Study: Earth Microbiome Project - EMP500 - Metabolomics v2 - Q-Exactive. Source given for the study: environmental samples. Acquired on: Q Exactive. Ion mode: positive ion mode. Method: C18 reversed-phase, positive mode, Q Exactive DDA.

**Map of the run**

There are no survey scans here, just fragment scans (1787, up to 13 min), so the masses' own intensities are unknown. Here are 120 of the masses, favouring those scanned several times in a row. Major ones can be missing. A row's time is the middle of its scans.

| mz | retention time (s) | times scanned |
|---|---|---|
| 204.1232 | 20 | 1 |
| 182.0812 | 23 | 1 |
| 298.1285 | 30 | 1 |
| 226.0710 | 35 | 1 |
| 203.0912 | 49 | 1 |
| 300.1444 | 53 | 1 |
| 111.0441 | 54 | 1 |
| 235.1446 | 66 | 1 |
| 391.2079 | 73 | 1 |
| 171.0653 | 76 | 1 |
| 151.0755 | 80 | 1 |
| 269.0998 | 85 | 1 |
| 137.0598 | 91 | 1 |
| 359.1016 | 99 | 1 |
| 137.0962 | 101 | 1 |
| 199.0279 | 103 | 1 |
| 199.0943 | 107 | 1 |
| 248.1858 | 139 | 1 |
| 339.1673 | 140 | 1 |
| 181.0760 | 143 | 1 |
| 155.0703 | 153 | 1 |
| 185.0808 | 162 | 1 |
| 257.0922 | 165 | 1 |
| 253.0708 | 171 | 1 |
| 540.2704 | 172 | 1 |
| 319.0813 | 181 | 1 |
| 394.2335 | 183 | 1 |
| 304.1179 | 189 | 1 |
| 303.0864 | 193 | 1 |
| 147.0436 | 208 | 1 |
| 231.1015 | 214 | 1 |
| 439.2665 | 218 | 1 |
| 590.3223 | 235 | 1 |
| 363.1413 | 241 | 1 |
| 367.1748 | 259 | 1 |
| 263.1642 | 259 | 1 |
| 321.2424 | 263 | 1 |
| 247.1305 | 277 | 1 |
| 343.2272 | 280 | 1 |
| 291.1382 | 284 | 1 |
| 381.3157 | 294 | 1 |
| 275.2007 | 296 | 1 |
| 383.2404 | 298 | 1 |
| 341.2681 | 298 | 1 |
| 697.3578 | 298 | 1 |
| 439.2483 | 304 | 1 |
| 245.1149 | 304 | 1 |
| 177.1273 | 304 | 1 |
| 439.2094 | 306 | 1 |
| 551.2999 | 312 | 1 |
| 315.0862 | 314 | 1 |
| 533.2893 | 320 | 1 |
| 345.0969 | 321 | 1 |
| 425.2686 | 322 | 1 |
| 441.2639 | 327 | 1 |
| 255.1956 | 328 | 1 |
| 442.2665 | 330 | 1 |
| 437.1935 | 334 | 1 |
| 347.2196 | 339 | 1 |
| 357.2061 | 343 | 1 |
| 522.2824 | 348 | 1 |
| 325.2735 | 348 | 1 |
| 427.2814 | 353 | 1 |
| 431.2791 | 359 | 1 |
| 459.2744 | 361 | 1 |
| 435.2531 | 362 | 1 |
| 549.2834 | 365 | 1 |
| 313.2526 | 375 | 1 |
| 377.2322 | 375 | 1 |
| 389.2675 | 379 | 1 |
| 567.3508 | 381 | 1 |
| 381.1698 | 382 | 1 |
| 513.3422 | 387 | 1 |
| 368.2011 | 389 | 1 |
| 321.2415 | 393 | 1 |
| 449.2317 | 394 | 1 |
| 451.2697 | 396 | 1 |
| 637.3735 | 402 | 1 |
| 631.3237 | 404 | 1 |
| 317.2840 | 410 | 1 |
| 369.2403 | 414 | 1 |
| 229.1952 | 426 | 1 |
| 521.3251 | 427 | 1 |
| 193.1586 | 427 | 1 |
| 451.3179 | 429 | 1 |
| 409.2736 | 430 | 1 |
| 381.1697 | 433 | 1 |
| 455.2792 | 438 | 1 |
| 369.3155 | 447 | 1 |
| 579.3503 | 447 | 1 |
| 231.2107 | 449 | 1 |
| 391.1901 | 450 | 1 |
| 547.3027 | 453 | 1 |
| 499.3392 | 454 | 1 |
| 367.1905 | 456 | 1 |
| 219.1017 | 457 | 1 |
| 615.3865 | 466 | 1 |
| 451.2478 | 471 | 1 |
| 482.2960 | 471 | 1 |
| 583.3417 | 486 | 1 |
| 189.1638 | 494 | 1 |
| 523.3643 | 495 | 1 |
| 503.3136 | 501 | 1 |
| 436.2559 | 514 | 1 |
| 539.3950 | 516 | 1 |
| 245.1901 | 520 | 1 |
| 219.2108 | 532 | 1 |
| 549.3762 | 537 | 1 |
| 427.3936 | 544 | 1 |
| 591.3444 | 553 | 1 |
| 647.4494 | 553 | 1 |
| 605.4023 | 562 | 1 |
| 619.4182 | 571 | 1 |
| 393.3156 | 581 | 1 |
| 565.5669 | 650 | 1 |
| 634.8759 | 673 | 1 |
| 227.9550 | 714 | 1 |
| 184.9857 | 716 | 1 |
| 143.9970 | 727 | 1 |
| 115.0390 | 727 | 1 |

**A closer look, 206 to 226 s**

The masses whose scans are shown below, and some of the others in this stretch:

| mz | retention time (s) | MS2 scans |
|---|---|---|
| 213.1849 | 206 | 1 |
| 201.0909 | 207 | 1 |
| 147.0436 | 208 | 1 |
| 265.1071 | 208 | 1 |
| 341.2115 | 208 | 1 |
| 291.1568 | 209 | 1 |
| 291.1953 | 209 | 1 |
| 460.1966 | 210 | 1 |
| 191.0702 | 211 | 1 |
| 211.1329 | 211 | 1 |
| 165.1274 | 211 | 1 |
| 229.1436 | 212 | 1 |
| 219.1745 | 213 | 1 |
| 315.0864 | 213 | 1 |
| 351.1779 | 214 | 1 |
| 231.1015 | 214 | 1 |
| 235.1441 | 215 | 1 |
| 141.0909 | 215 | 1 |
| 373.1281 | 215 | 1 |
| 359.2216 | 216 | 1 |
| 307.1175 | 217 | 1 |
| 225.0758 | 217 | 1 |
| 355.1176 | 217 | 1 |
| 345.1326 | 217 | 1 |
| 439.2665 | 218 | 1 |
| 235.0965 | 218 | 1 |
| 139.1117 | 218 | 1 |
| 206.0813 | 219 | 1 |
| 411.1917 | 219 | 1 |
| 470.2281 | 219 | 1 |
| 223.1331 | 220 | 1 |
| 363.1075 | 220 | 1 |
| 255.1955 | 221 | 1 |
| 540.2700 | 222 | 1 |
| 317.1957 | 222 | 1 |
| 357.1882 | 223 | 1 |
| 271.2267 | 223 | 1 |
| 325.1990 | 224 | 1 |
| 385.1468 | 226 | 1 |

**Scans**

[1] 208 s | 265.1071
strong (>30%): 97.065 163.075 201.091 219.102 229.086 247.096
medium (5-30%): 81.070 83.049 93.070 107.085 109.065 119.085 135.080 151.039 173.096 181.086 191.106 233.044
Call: Composition C14H17O5+; not identified further.
Peaks:
- 247.096 C14H15O4+ loss of H2O
- 229.086 C14H13O3+ loss of 2 H2O
- 219.102 C13H15O3+ loss of CH2O2
- 201.091 C13H13O2+ loss of CH2O2 + H2O
- 191.106 C12H15O2+ loss of C2H2O3
- 181.086 C10H13O3+ loss of C4H4O2
- 173.096 C12H13O+ loss of C2H4O4
- 163.075 C10H11O2+
- 151.039 C8H7O3+
- 135.080 C9H11O+
- 119.085 C9H11+
- 109.065 C7H9O+
- 107.085 C8H11+
- 97.065 C6H9O+
- 93.070 C7H9+
- 83.049 C5H7O+
- 81.070 C6H9+

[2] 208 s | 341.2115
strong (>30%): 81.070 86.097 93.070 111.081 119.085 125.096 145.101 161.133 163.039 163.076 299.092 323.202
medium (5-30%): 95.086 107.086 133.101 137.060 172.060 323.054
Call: Low-mass fragments fit 161.133 C12H17+, 145.101 C11H13+, 137.060 C8H9O2+, 125.096 C8H13O+, 119.085 C9H11+, 111.081 C7H11O+, 107.086 C8H11+, 95.086 C7H11+, 93.070 C7H9+, 86.097 C5H12N+, 81.070 C6H9+. Commonly read as 86.097 (leucine or isoleucine immonium), though other structures fit.

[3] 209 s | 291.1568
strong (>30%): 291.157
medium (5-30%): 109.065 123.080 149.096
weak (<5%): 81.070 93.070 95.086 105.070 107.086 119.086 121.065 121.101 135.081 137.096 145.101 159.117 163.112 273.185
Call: Ion formula probably C15H24NaO4+. Another ion of the same compound would help confirm this.
Peaks:
- 291.157 C15H24NaO4+ precursor
- 163.112 C11H15O+
- 159.117 C12H15+
- 149.096 C10H13O+
- 145.101 C11H13+
- 137.096 C9H13O+
- 135.081 C9H11O+
- 123.080 C8H11O+
- 121.065 C8H9O+
- 119.086 C9H11+
- 109.065 C7H9O+
- 107.086 C8H11+
- 105.070 C8H9+
- 95.086 C7H11+
- 93.070 C7H9+
- 81.070 C6H9+

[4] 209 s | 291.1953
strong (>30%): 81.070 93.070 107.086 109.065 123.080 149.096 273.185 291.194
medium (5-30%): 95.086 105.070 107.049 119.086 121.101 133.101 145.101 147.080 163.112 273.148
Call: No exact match. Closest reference: 8-[3-oxo-2-[(E)-pent-2-enyl]cyclopenten-1-yl]octanoic acid, CCC=CCC1=C(CCCCCCCC(=O)O)CCC1=O ([M+H]+ 293.2111), shifted by -2.0157 (-H2). That gives C18H26O3 ([M+H]+). The link is tentative.
Peaks:
- 291.194 C18H27O3+ precursor
- 273.185 C18H25O2+ loss of H2O
- 163.112 C11H15O+
- 149.096 C10H13O+
- 147.080 C10H11O+
- 145.101 C11H13+
- 123.080 C8H11O+
- 119.086 C9H11+
- 109.065 C7H9O+
- 107.086 C8H11+
- 107.049 C7H7O+
- 105.070 C8H9+
- 95.086 C7H11+
- 93.070 C7H9+
- 81.070 C6H9+

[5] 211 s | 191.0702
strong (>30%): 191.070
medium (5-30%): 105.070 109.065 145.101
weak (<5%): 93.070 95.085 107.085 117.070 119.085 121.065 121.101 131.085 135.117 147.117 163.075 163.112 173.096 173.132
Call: Ion formula probably C11H11O3+.
Peaks:
- 191.070 C11H11O3+ precursor
- 163.075 C10H11O2+ loss of CO
- 121.065 C8H9O+ loss of C3H2O2
- 119.085 C9H11+ loss of C2O3
- 117.070 C9H9+ loss of C2H2O3
- 109.065 C7H9O+ loss of C4H2O2
- 107.085 C8H11+ loss of C3O3
- 105.070 C8H9+ loss of C3H2O3
- 93.070 C7H9+ loss of C4H2O3

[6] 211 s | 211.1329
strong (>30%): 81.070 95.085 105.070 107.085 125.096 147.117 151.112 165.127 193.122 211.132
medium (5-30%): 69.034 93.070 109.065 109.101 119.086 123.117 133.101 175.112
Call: Composition C12H19O3+; not identified further.
Peaks:
- 211.132 C12H19O3+ precursor
- 193.122 C12H17O2+ loss of H2O
- 175.112 C12H15O+ loss of 2 H2O
- 165.127 C11H17O+ loss of CH2O2
- 151.112 C10H15O+ loss of C2H4O2
- 147.117 C11H15+ loss of CH2O2 + H2O
- 125.096 C8H13O+ loss of C4H6O2
- 123.117 C9H15+ loss of C3H4O3
- 119.086 C9H11+ loss of C3H8O3
- 109.101 C8H13+
- 109.065 C7H9O+
- 107.085 C8H11+
- 105.070 C8H9+
- 95.085 C7H11+
- 93.070 C7H9+
- 81.070 C6H9+
- 69.034 C4H5O+

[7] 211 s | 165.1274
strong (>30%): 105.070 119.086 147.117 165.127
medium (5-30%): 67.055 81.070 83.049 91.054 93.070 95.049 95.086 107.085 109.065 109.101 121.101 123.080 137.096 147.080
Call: Composition C11H17O+; not identified further.
Peaks:
- 165.127 C11H17O+ precursor
- 147.117 C11H15+ loss of H2O
- 137.096 C9H13O+ loss of C2H4
- 123.080 C8H11O+ loss of C3H6
- 119.086 C9H11+ loss of C2H6O
- 109.101 C8H13+ loss of C3H4O
- 109.065 C7H9O+ loss of C4H8
- 107.085 C8H11+ loss of C3H6O
- 105.070 C8H9+ loss of C3H8O
- 95.086 C7H11+ loss of C4H6O
- 95.049 C6H7O+ loss of C5H10
- 93.070 C7H9+ loss of C4H8O
- 91.054 C7H7+ loss of C4H10O
- 83.049 C5H7O+ loss of C6H10
- 81.070 C6H9+ loss of C5H8O
- 67.055 C5H7+ loss of C6H10O

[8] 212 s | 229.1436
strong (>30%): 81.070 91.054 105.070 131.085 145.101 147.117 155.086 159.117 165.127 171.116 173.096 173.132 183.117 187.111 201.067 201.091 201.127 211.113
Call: Neutral losses: CH2O2 + H2O to 165.127. Low-mass fragments fit 165.127 C11H17O+, 81.070 C6H9+.

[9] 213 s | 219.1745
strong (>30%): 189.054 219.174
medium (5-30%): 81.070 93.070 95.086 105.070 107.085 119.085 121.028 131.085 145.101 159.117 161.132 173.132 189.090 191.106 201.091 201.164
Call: Composition C15H23O+; not identified further.
Peaks:
- 219.174 C15H23O+ precursor
- 201.164 C15H21+ loss of H2O
- 173.132 C13H17+ loss of C2H6O
- 161.132 C12H17+ loss of C3H6O
- 159.117 C12H15+ loss of C3H8O
- 145.101 C11H13+ loss of C4H10O
- 131.085 C10H11+ loss of C5H12O
- 119.085 C9H11+
- 107.085 C8H11+
- 105.070 C8H9+
- 95.086 C7H11+
- 93.070 C7H9+
- 81.070 C6H9+

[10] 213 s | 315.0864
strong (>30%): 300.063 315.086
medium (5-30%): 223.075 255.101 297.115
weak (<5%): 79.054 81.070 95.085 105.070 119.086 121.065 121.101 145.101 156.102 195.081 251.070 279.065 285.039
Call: Ion C17H15O6+, likely [M+H]+ of C17H14O6; structure open.
Candidates for C17H14O6 [M+H]+, with the chance of each:
- Ermanin, COc1ccc(-c2oc3cc(O)cc(O)c3c(=O)c2OC)cc1 (0.17)
- Flavone + 2O + 2MeO, COc1c(-c2ccccc2)oc2c(OC)c(O)cc(O)c2c1=O (0.06)
- Jaranol, COc1cc(O)c2c(=O)c(OC)c(-c3ccc(O)cc3)oc2c1 (0.05)
- Irisolidone, COc1ccc(-c2coc3cc(O)c(OC)c(O)c3c2=O)cc1 (0.04)
- not listed (0.68)
Peaks:
- 315.086 C17H15O6+ precursor
- 300.063 C16H12O6+•
- 285.039 C15H9O6+ loss of C2H6
- 279.065 C17H11O4+ loss of 2 H2O
- 251.070 C16H11O3+ loss of CH2O2 + H2O
- 223.075 C15H11O2+ loss of C2H4O4
- 195.081 C14H11O+
- 121.065 C8H9O+
- 119.086 C9H11+
- 105.070 C8H9+
- 81.070 C6H9+
- 79.054 C6H7+

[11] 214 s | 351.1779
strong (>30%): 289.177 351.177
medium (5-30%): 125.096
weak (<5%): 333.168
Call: Ion formula probably C17H28NaO6+.
Peaks:
- 351.177 C17H28NaO6+ precursor
- 333.168 C17H26NaO5+ loss of H2O
- 289.177 C16H26NaO3+ loss of CH2O3
- 125.096 C8H13O+

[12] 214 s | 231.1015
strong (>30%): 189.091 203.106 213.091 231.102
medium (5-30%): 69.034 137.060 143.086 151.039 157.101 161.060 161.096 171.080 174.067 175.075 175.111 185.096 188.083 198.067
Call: Composition C14H15O3+; not identified further.
Peaks:
- 231.102 C14H15O3+ precursor
- 213.091 C14H13O2+ loss of H2O
- 203.106 C13H15O2+ loss of CO
- 198.067 C13H10O2+•
- 189.091 C12H13O2+ loss of C2H2O
- 188.083 C12H12O2+•
- 185.096 C13H13O+ loss of CH2O2
- 175.111 C12H15O+ loss of C2O2
- 175.075 C11H11O2+ loss of C3H4O
- 174.067 C11H10O2+•
- 171.080 C12H11O+ loss of C2H4O2
- 161.096 C11H13O+ loss of C3H2O2
- 161.060 C10H9O2+ loss of C4H6O
- 157.101 C12H13+ loss of C2H2O3
- 151.039 C8H7O3+ loss of C6H8
- 143.086 C11H11+ loss of C3H4O3
- 137.060 C8H9O2+ loss of C6H6O
- 69.034 C4H5O+

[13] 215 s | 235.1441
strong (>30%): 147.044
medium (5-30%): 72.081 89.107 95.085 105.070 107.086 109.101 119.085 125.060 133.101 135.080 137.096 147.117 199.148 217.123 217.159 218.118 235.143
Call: Ion formula probably C13H19N2O2+. Another ion of the same compound would help confirm this.
Peaks:
- 235.143 C13H19N2O2+ precursor
- 218.118 C13H16NO2+ loss of NH3
- 147.117 C11H15+ loss of C2H4N2O2
- 147.044 C9H7O2+ loss of C4H12N2
- 137.096 C9H13O+ loss of C4H6N2O
- 135.080 C9H11O+
- 125.060 C7H9O2+
- 119.085 C9H11+
- 109.101 C8H13+
- 107.086 C8H11+
- 105.070 C8H9+
- 95.085 C7H11+
- 89.107 C4H13N2+
- 72.081 C4H10N+

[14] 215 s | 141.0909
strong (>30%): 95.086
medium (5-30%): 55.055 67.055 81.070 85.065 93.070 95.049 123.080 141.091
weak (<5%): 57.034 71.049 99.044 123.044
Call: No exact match. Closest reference: FA 9:2 ([M+H]+ 155.1067), shifted by -14.0157 (-CH2). Ion C8H13O2+, neutral C8H12O2. Likely change: one CH2 fewer (demethylated form or lower homolog). The scaffold is a hypothesis.
Peaks:
- 141.091 C8H13O2+ precursor
- 123.080 C8H11O+ loss of H2O
- 99.044 C5H7O2+ loss of C3H6
- 95.086 C7H11+ loss of CH2O2
- 95.049 C6H7O+ loss of C2H6O
- 93.070 C7H9+ loss of CH4O2
- 85.065 C5H9O+ loss of C3H4O
- 81.070 C6H9+ loss of C2H4O2
- 71.049 C4H7O+ loss of C4H6O
- 67.055 C5H7+ loss of C3H6O2
- 57.034 C3H5O+ loss of C5H8O
- 55.055 C4H7+ loss of C4H6O2

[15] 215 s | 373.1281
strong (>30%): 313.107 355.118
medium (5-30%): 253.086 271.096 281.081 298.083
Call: Composition C20H21O7+; not identified further.
Peaks:
- 355.118 C20H19O6+ loss of H2O
- 313.107 C18H17O5+ loss of C2H4O2
- 281.081 C17H13O4+ loss of C3H8O3
- 271.096 C16H15O4+
- 253.086 C16H13O3+

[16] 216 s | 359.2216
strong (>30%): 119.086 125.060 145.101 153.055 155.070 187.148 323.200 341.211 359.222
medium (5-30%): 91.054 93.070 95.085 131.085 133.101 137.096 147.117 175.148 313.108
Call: Composition C22H31O4+; not identified further.
Peaks:
- 359.222 C22H31O4+ precursor
- 341.211 C22H29O3+ loss of H2O
- 323.200 C22H27O2+ loss of 2 H2O
- 187.148 C14H19+
- 175.148 C13H19+
- 155.070 C8H11O3+
- 153.055 C8H9O3+
- 147.117 C11H15+
- 145.101 C11H13+
- 137.096 C9H13O+
- 131.085 C10H11+
- 125.060 C7H9O2+
- 119.086 C9H11+
- 95.085 C7H11+
- 93.070 C7H9+
- 91.054 C7H7+

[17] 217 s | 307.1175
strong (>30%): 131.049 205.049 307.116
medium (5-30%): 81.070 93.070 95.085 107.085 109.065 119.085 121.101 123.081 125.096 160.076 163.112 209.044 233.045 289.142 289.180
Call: Ion formula probably C16H19O6+.
Peaks:
- 307.116 C16H19O6+ precursor
- 233.045 C12H9O5+ loss of C4H10O
- 209.044 C10H9O5+ loss of C6H10O
- 205.049 C11H9O4+
- 163.112 C11H15O+
- 131.049 C9H7O+
- 125.096 C8H13O+
- 123.081 C8H11O+
- 119.085 C9H11+
- 109.065 C7H9O+
- 107.085 C8H11+
- 95.085 C7H11+
- 93.070 C7H9+
- 81.070 C6H9+

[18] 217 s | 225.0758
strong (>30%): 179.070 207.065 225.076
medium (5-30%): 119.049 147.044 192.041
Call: Ion C11H13O5+, likely [M+H]+ of C11H12O5; structure open.
Peaks:
- 225.076 C11H13O5+ precursor
- 207.065 C11H11O4+ loss of H2O
- 179.070 C10H11O3+ loss of CH2O2
- 147.044 C9H7O2+ loss of C2H6O3
- 119.049 C8H7O+

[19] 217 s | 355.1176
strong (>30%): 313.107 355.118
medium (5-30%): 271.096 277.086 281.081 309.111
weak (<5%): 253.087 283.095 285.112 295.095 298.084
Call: Composition C20H19O6+; not identified further.
Candidates for C20H18O6 [M+H]+, with the chance of each:
- Triacetyl resveratrol, CC(=O)Oc1ccc(C=Cc2cc(OC(C)=O)cc(OC(C)=O)c2)cc1 (0.10)
- COc1cc(C=CC=O)cc(-c2cc(C=CC=O)cc(OC)c2O)c1O (0.07)
- COc1cc(-c2oc3c(OC)cc(C=CCO)cc3c2C=O)ccc1O (0.04)
- not listed (0.79)
Peaks:
- 355.118 C20H19O6+ precursor
- 313.107 C18H17O5+ loss of C2H2O
- 309.111 C19H17O4+ loss of CH2O2
- 285.112 C17H17O4+ loss of C3H2O2
- 281.081 C17H13O4+ loss of C3H6O2
- 277.086 C18H13O3+ loss of C2H6O3
- 271.096 C16H15O4+ loss of C4H4O2
- 253.087 C16H13O3+

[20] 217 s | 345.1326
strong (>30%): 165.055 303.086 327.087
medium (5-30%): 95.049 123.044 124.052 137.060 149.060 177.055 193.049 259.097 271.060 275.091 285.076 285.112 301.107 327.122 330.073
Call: Reads as calcium adduct ion (CaC13H25N2O6+).

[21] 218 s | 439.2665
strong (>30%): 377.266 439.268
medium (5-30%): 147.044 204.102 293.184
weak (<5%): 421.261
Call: Ion formula probably C22H40NaO7+.
Peaks:
- 439.268 C22H40NaO7+ precursor
- 377.266 C21H38NaO4+ loss of CH2O3
- 147.044 C9H7O2+

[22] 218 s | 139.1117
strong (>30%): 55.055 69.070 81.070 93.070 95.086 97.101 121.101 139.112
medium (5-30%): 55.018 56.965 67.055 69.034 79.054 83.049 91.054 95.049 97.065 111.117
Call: Level 3: related to the [M+H]+ ion of Perillaldehyde, C=C(C)C1CC=C(C=O)CC1, with -C (-12.0000 Da). Formula C9H14O, [M+H]+. The scaffold is a hypothesis.
Peaks:
- 139.112 C9H15O+ precursor
- 111.117 C8H15+ loss of CO
- 97.101 C7H13+ loss of C2H2O
- 97.065 C6H9O+ loss of C3H6
- 95.086 C7H11+ loss of C2H4O
- 95.049 C6H7O+ loss of C3H8
- 93.070 C7H9+ loss of C2H6O
- 91.054 C7H7+
- 83.049 C5H7O+ loss of C4H8
- 81.070 C6H9+ loss of C3H6O
- 79.054 C6H7+ loss of C3H8O
- 69.070 C5H9+ loss of C4H6O
- 69.034 C4H5O+ loss of C5H10
- 67.055 C5H7+ loss of C4H8O
- 55.055 C4H7+ loss of C5H8O
- 55.018 C3H3O+ loss of C6H12

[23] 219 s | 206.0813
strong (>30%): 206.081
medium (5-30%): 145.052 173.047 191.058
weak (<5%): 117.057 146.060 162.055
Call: Ion C11H12NO3+, likely [M+H]+ of C11H11NO3; structure open.
Candidates for C11H11NO3 [M+H]+, with the chance of each:
- Swietenidin B, COc1c(OC)c2ccccc2[nH]c1=O (0.07)
- 7,8-dimethoxy-2H-isoquinolin-1-one, COc1ccc2cc[nH]c(=O)c2c1OC (0.03)
- not listed (0.90)
Peaks:
- 206.081 C11H12NO3+ precursor
- 191.058 C10H9NO3+•
- 173.047 C10H7NO2+•
- 162.055 C9H8NO2+ loss of C2H4O
- 146.060 C9H8NO+ loss of C2H4O2
- 145.052 C9H7NO+•

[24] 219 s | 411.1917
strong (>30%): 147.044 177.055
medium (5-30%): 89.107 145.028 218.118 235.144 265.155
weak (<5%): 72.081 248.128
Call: Likely COc1cc(C=CC(=O)NCCCCNC(=O)C=Cc2ccc(O)cc2)ccc1O (C23H26N2O5, [M+H]+).
Candidates for C23H26N2O5 [M+H]+, with the chance of each:
- COc1cc(C=CC(=O)NCCCCNC(=O)C=Cc2ccc(O)cc2)ccc1O (0.73)
- Coumaroyl feruloylputrescine, COc1cc(C=CC(=O)N(CCCCN)C(=O)C=Cc2ccc(O)cc2)ccc1O (0.04)
- not listed (0.23)
Peaks:
- 265.155 C14H21N2O3+
- 248.128 C14H18NO3+ (*CCCCNC(=O)C=Cc1ccc(O)c(OC)c1)
- 235.144 C13H19N2O2+ (*NCCCCNC(=O)C=Cc1ccc(O)cc1)
- 218.118 C13H16NO2+ (*CCCCNC(=O)C=Cc1ccc(O)cc1)
- 177.055 C10H9O3+ feruloyl acylium
- 147.044 C9H7O2+ coumaroyl acylium
- 145.028 C9H5O2+
- 89.107 C4H13N2+
- 72.081 C4H10N+

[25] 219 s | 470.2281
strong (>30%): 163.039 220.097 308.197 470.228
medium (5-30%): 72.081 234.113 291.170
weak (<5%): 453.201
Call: [M+H]+ of C25H31N3O6; a weak lead is NCCCN(CCCCNC(=O)C=Cc1ccc(O)c(O)c1)C(=O)C=Cc1ccc(O)c(O)c1 or something close to it.
Peaks:
- 470.228 C25H32N3O6+ precursor
- 453.201 C25H29N2O6+ loss of NH3
- 308.197 C16H26N3O3+
- 291.170 C16H23N2O3+
- 234.113 C13H16NO3+
- 220.097 C12H14NO3+
- 163.039 C9H7O3+
- 72.081 C4H10N+

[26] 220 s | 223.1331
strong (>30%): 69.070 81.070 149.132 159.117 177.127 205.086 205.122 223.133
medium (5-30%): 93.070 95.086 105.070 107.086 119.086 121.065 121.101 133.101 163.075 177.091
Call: Ion C13H19O3+, likely [M+H]+ of C13H18O3; structure open.
Peaks:
- 223.133 C13H19O3+ precursor
- 205.122 C13H17O2+ loss of H2O
- 177.127 C12H17O+ loss of CH2O2
- 177.091 C11H13O2+ loss of C2H6O
- 163.075 C10H11O2+ loss of C3H8O
- 159.117 C12H15+ loss of CH2O2 + H2O
- 149.132 C11H17+ loss of C2H2O3
- 121.065 C8H9O+
- 119.086 C9H11+
- 107.086 C8H11+
- 105.070 C8H9+
- 95.086 C7H11+
- 93.070 C7H9+
- 81.070 C6H9+
- 69.070 C5H9+

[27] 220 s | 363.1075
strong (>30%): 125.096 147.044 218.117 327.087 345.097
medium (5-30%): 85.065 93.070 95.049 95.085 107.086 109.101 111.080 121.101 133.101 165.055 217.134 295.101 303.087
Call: Ion C18H19O8+, likely [M+H]+ of C18H18O8; structure open.
Candidates for C18H18O8 [M+H]+, with the chance of each:
- Secosterigmatocystin, COc1cc(O)c(C(CO)C(O)CO)c2oc3cccc(O)c3c(=O)c12 (0.22)
- not listed (0.78)
Peaks:
- 345.097 C18H17O7+ loss of H2O
- 327.087 C18H15O6+ loss of 2 H2O
- 303.087 C16H15O6+ loss of C2H4O2
- 165.055 C9H9O3+
- 147.044 C9H7O2+
- 125.096 C8H13O+
- 111.080 C7H11O+
- 109.101 C8H13+
- 107.086 C8H11+
- 95.085 C7H11+
- 95.049 C6H7O+
- 93.070 C7H9+
- 85.065 C5H9O+

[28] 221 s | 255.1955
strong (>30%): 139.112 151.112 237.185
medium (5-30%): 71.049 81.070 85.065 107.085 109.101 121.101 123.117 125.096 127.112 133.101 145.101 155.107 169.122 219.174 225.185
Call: Composition C15H27O3+; not identified further.
Peaks:
- 237.185 C15H25O2+ loss of H2O
- 225.185 C14H25O2+ loss of CH2O
- 219.174 C15H23O+ loss of 2 H2O
- 169.122 C10H17O2+ loss of C5H10O
- 155.107 C9H15O2+
- 151.112 C10H15O+
- 139.112 C9H15O+
- 127.112 C8H15O+
- 125.096 C8H13O+
- 123.117 C9H15+
- 109.101 C8H13+
- 107.085 C8H11+
- 85.065 C5H9O+
- 81.070 C6H9+
- 71.049 C4H7O+

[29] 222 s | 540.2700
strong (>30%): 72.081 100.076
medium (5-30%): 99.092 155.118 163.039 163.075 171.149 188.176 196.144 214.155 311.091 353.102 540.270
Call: Ion C29H38N3O7+, likely [M+H]+ of C29H37N3O7; structure open.
Peaks:
- 540.270 C29H38N3O7+ precursor
- 353.102 C20H17O6+
- 311.091 C18H15O5+
- 214.155 C10H20N3O2+
- 196.144 C10H18N3O+
- 188.176 C9H22N3O+
- 171.149 C9H19N2O+
- 163.075 C10H11O2+
- 163.039 C9H7O3+
- 155.118 C8H15N2O+
- 100.076 C5H10NO+
- 99.092 C5H11N2+
- 72.081 C4H10N+

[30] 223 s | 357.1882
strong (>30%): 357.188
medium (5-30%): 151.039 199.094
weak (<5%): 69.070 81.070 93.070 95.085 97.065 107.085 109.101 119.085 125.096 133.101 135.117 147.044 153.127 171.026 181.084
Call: Ion formula probably C16H30NaO7+.
Peaks:
- 357.188 C16H30NaO7+ precursor
- 199.094 C8H16NaO4+
- 181.084 C8H14NaO3+
- 171.026 C5H8NaO5+
- 153.127 C10H17O+
- 151.039 C8H7O3+
- 147.044 C9H7O2+
- 125.096 C8H13O+
- 119.085 C9H11+
- 109.101 C8H13+
- 107.085 C8H11+
- 97.065 C6H9O+
- 95.085 C7H11+
- 93.070 C7H9+
- 81.070 C6H9+
- 69.070 C5H9+

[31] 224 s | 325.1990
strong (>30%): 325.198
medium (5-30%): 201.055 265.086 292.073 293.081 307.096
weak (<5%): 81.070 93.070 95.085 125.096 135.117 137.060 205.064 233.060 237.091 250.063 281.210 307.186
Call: Neutral losses: CO2 to 281.210. Low-mass fragments fit 125.096 C8H13O+, 95.085 C7H11+, 93.070 C7H9+, 81.070 C6H9+.

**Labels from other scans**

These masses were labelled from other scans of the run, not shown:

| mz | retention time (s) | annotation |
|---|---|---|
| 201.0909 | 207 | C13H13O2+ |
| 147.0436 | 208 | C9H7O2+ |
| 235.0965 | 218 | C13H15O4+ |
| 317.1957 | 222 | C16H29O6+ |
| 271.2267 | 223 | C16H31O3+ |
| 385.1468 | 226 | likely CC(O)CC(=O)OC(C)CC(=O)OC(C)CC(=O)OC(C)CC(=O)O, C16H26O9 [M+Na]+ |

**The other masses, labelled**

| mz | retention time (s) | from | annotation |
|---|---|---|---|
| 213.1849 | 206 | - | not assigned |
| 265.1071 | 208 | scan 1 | C14H17O5+ |
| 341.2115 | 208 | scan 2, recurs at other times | not assigned (perhaps background, or a peak's tail) |
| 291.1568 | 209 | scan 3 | tentatively C15H24NaO4+ |
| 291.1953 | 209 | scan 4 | probably C18H26O3 [M+H]+ |
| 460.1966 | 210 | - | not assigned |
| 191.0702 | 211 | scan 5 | tentatively C11H11O3+ |
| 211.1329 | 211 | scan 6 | C12H19O3+ |
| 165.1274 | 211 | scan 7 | C11H17O+ |
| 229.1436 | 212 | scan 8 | not assigned |
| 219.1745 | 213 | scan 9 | C15H23O+ |
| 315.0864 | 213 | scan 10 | probably C17H14O6 [M+H]+ |
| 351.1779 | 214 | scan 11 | tentatively C17H28NaO6+ |
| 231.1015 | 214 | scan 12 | C14H15O3+ |
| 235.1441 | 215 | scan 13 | tentatively C13H19N2O2+ |
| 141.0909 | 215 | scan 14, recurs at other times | probably C8H12O2 [M+H]+ (perhaps background, or a peak's tail) |
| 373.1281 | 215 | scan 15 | C20H21O7+ |
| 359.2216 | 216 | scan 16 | C22H31O4+ |
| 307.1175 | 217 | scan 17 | tentatively C16H19O6+ |
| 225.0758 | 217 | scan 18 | probably C11H12O5 [M+H]+ |
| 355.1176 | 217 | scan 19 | C20H19O6+ |
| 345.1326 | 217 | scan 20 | probably a calcium adduct ion |
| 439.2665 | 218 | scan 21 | tentatively C22H40NaO7+ |
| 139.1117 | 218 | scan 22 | probably C9H14O [M+H]+ |
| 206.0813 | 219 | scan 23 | probably C11H11NO3 [M+H]+ |
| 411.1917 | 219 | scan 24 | likely COc1cc(C=CC(=O)NCCCCNC(=O)C=Cc2ccc(O)cc2)ccc1O, C23H26N2O5 [M+H]+ |
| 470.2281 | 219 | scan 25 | tentatively NCCCN(CCCCNC(=O)C=Cc1ccc(O)c(O)c1)C(=O)C=Cc1ccc(O)c(O)c1 or an isomer, C25H31N3O6 [M+H]+ |
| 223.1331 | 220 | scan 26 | probably C13H18O3 [M+H]+ |
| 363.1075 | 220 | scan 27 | probably C18H18O8 [M+H]+ |
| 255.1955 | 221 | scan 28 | C15H27O3+ |
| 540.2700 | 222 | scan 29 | probably C29H37N3O7 [M+H]+ |
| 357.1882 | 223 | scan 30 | tentatively C16H30NaO7+ |
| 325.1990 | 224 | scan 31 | not assigned |